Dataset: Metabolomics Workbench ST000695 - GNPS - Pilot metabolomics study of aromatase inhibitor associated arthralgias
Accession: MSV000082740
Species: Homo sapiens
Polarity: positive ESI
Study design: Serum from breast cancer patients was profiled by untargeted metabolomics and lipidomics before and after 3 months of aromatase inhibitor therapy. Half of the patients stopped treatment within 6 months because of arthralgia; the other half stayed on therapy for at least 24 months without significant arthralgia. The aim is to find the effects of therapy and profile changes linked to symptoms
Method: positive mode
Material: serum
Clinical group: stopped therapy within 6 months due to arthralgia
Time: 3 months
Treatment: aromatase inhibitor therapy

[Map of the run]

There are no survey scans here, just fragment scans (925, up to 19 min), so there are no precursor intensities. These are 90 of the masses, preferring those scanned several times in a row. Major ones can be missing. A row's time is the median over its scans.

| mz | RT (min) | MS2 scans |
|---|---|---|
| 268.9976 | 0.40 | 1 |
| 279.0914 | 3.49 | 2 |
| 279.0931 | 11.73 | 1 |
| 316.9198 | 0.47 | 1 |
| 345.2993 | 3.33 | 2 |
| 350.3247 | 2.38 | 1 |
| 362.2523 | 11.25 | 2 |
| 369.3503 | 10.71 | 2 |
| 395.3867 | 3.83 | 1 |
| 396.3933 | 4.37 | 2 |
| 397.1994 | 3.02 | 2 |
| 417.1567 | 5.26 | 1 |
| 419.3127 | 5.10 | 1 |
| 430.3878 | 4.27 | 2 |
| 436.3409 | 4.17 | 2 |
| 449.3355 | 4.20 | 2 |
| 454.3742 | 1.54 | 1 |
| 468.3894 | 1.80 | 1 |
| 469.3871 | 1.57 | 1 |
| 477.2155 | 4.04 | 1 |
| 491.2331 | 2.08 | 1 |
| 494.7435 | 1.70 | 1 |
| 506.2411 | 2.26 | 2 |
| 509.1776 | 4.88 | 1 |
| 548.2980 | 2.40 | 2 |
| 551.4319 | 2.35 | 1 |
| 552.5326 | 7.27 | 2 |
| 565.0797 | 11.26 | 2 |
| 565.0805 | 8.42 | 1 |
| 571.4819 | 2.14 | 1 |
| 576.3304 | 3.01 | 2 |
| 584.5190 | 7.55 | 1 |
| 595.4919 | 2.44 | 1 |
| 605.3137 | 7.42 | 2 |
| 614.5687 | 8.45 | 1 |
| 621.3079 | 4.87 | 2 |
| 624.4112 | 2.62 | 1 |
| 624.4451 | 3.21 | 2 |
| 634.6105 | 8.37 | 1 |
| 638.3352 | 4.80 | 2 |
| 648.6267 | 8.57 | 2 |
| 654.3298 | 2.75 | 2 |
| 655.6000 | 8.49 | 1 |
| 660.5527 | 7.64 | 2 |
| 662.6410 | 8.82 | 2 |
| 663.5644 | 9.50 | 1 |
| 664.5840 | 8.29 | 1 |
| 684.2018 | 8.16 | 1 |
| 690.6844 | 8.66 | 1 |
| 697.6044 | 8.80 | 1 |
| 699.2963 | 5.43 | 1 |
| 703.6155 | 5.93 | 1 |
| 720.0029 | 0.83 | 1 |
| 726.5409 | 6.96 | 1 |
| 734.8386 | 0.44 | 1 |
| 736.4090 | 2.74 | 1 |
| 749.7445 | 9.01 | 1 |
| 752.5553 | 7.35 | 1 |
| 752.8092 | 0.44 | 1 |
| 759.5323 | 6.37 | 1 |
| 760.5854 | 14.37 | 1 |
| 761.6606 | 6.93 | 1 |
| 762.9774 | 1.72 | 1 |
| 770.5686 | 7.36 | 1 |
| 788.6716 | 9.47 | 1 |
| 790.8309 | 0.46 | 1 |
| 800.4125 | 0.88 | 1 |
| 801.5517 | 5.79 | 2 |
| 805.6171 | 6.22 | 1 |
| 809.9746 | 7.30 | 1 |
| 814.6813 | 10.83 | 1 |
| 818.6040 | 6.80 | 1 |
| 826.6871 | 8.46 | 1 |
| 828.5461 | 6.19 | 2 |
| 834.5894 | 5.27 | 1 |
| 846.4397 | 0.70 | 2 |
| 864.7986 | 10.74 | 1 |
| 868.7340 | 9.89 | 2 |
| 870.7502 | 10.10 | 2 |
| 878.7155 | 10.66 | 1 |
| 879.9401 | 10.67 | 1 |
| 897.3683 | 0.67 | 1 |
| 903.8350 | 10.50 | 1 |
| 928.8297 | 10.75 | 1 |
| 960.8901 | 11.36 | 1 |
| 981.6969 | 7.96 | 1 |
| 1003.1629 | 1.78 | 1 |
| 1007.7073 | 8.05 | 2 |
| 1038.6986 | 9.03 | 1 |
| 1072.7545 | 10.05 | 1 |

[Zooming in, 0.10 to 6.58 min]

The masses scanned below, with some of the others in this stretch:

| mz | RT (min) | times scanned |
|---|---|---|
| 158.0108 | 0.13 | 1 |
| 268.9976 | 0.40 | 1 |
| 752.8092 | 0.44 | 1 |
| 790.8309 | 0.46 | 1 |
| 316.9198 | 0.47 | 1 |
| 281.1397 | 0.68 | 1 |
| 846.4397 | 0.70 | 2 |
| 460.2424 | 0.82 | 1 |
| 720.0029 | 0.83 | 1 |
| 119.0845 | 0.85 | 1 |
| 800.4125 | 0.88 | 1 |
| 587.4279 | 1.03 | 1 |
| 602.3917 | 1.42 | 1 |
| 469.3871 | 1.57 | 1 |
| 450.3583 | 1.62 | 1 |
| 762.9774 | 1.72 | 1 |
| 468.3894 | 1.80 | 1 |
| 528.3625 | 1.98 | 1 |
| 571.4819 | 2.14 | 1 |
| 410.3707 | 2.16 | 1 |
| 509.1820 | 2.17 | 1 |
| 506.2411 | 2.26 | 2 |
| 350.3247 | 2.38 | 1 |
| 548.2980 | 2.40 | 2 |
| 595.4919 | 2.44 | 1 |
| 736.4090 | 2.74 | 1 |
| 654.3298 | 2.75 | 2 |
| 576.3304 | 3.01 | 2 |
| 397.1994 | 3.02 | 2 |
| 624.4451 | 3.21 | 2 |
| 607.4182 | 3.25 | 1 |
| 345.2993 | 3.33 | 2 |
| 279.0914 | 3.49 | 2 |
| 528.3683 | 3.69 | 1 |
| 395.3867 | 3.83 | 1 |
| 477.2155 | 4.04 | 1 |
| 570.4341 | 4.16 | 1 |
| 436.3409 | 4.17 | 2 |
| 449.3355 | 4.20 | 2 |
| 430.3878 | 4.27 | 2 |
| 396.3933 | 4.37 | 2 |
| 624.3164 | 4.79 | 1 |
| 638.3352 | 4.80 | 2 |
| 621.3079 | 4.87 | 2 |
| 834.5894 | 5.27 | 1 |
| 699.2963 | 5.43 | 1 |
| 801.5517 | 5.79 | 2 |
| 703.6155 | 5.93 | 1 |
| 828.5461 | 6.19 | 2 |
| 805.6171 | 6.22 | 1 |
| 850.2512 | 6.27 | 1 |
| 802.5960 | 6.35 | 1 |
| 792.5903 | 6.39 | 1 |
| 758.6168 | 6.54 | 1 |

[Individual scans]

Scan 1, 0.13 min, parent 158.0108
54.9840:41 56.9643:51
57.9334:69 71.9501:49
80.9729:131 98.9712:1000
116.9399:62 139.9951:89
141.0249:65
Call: Reads as inorganic or metal-containing ion. Estimated probability 0.80.

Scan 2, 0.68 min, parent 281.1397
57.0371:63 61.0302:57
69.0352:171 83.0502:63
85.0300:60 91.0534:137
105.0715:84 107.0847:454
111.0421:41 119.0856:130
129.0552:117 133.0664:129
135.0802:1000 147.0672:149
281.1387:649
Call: Fragments with one fitting formula: 129.0552 C6H9O3+, 119.0856 C9H11+, 83.0502 C5H7O+. Ranked ion formulas (unconfirmed): C15H22ClN2O+, score 0.19. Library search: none.

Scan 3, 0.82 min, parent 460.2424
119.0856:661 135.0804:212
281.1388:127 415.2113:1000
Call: Fragments with one fitting formula: 119.0856 C9H11+. Ranked ion formulas (unconfirmed): C24H34N3O6+, score 0.34; C22H39NO7P+, score 0.13. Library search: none.

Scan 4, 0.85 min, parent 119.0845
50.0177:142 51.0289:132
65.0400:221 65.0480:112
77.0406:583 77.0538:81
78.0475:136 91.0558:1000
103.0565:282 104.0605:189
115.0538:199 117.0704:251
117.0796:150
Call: Fragments with one fitting formula: 117.0704 C9H9+. Formula: undetermined. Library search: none.

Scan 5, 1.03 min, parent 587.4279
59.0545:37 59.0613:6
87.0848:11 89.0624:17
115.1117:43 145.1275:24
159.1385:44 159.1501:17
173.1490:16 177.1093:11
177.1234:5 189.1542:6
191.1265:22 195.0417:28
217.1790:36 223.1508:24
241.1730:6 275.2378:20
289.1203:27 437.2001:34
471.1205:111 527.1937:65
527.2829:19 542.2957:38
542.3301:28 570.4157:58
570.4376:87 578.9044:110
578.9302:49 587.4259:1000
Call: Fragments with one fitting formula: 159.1501 C8H19N2O+, 159.1385 C9H19O2+, 59.0613 C2H7N2+. Formula: undetermined. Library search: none.

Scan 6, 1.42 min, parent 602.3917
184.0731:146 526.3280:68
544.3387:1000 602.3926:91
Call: Ranked ion formulas (unconfirmed): C37H52N3O4+, score 0.09. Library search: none.

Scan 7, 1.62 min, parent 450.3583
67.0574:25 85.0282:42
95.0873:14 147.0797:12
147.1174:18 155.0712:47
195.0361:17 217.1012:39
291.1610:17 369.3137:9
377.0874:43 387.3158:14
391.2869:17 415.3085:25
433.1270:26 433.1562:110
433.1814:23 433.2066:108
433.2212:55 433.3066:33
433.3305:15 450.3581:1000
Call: Precursor loses C3H9N to 391.2869. Fragments with one fitting formula: 147.1174 C11H15+, 85.0282 C4H5O2+. Formula: undetermined. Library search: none.

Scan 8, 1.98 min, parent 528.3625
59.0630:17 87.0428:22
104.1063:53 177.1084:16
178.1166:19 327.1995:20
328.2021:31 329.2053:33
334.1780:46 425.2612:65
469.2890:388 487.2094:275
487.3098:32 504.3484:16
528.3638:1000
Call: Precursor loses C3H9N to 469.2890. Fragments with one fitting formula: 104.1063 C5H14NO+. Formula: undetermined. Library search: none.

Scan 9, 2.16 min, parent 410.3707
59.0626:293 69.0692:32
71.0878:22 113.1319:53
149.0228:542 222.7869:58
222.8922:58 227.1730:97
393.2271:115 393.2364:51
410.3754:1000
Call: Fragments with one fitting formula: 113.1319 C8H17+, 69.0692 C5H9+. Formula: undetermined. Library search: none.

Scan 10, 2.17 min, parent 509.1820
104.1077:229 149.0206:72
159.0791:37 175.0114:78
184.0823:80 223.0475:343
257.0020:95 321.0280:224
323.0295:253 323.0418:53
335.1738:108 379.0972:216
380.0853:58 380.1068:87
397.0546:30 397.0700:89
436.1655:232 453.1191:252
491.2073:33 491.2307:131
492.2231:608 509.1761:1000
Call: Precursor loses C4H8 to 453.1191. Fragments with one fitting formula: 104.1077 C5H14NO+. Commonly read as 104.1077 (choline), though other structures fit. Formula: undetermined. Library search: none.

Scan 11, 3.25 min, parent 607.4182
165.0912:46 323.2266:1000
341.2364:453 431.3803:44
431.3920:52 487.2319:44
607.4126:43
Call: Ion formula C35H59O8+; adduct and structure open. This ion alone may not settle the call. Much of the strong signal is not assigned to this ion.

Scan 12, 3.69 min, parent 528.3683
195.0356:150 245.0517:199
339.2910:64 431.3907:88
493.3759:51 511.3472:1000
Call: Ranked ion formulas (unconfirmed): C29H54NO5S+, score 0.10. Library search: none.

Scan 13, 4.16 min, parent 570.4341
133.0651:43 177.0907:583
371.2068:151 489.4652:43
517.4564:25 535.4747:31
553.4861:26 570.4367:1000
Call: Ranked ion formulas (unconfirmed): C32H60NO7+, score 0.42. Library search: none.

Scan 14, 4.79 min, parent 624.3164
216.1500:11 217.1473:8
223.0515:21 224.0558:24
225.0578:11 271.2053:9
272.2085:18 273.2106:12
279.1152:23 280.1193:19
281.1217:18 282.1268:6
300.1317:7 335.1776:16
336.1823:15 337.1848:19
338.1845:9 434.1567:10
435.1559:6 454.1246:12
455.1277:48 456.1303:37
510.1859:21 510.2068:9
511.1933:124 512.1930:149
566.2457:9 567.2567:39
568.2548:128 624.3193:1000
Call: Precursor loses C4H8 to 568.2548. Ranked ion formulas (unconfirmed): C35H46NO9+, score 0.08. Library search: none.

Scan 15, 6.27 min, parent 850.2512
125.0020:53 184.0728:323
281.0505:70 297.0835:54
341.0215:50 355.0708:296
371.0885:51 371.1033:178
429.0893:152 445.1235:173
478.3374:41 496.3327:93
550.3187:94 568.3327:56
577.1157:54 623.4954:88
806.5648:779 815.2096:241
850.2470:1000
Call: Reads as siloxane background ion. This scan alone may not settle the call. Estimated probability 0.93.

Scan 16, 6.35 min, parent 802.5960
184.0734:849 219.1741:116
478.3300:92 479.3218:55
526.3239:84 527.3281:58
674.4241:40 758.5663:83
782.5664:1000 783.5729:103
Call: Tentative composition C44H85NO9P+. This scan alone may not settle the call. Estimated probability 0.75.
Assigned peaks:
783.5729: C44H82NO8P+•
758.5663: C42H81NO8P+ (loss of C2H4O)
478.3300: C24H49NO6P+
219.1741: C15H23O+
184.0734: C5H15NO4P+

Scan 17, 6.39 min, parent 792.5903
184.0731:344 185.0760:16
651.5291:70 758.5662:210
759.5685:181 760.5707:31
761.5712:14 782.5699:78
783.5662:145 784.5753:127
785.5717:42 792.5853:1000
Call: Lipid: PC O-38:6 (C46H82NO7P, [M+H]+). Sum composition; the individual chains are not resolved.
Assigned peaks:
792.5853: C46H83NO7P+ precursor
758.5662: C46H79O6P+•
184.0731: C5H15NO4P+

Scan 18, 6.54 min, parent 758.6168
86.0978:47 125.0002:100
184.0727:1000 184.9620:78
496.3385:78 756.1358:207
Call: Likely formula C42H81N2O6P ([M+NH4]+, ion C42H85N3O6P+). Estimated probability 0.81.
Assigned peaks:
125.0002: C2H6O4P+

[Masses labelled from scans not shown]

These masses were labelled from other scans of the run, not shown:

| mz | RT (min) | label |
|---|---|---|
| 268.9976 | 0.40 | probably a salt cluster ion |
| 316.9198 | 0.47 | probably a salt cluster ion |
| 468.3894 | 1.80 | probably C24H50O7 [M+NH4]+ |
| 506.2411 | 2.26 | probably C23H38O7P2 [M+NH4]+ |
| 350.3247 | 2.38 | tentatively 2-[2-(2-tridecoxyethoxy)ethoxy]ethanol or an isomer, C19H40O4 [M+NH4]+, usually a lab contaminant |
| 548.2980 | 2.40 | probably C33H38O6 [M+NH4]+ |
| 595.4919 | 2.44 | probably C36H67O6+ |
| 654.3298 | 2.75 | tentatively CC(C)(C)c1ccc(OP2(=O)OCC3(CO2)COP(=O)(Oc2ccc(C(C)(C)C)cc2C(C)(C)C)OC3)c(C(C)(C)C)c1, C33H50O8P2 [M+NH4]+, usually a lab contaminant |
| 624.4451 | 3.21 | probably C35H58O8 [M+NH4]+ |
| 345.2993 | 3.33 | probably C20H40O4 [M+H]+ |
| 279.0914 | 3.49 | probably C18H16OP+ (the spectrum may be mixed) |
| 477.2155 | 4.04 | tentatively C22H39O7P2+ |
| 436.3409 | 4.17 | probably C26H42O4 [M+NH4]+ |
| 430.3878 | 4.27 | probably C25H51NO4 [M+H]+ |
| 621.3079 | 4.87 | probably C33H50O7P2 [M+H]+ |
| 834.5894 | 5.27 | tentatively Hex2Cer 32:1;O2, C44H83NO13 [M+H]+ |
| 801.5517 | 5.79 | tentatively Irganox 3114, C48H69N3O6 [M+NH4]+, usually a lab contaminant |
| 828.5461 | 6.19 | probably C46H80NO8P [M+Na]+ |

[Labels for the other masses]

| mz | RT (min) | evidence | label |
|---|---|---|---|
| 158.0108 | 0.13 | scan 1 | probably an inorganic or metal-containing ion |
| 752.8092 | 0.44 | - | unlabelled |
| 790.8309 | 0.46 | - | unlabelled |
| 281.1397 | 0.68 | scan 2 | unlabelled |
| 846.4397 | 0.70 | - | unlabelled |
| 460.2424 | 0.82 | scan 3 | unlabelled |
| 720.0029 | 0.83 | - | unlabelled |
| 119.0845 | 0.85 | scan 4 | unlabelled |
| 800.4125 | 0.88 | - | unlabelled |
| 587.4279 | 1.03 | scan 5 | unlabelled |
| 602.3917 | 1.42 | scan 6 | unlabelled |
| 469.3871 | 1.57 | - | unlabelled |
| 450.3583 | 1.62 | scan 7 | unlabelled |
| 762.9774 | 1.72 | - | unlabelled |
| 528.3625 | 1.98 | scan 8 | unlabelled |
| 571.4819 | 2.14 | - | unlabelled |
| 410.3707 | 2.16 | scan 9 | unlabelled |
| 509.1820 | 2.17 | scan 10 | unlabelled |
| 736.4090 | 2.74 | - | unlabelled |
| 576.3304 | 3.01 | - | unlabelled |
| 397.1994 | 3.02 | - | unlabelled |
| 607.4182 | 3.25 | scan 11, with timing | probably [M+H]+ of the molecule that gives 624.4451 (C35H58O8) |
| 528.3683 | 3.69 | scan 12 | unlabelled |
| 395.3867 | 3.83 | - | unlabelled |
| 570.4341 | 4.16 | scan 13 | unlabelled |
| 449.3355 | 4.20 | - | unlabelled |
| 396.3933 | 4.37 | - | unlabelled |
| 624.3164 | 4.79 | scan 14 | unlabelled |
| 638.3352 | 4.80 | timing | probably [M+NH4]+ of the molecule that gives 621.3079 (C33H50O7P2) |
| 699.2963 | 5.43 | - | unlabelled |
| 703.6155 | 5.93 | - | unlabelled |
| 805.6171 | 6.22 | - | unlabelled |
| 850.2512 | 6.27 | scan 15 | probably a siloxane background ion |
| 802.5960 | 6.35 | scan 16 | tentatively C44H85NO9P+ |
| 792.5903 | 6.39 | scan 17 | PC O-38:6, C46H82NO7P [M+H]+ |
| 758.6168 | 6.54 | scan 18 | probably C42H81N2O6P [M+NH4]+ |

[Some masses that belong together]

- At 3.21 min, 2 masses probably come from one molecule, C35H58O8: 624.4451 [M+NH4]+ and 607.4182 [M+H]+.
- At 4.87 min, 2 masses probably come from one molecule, C33H50O7P2: 621.3079 [M+H]+ and 638.3352 [M+NH4]+.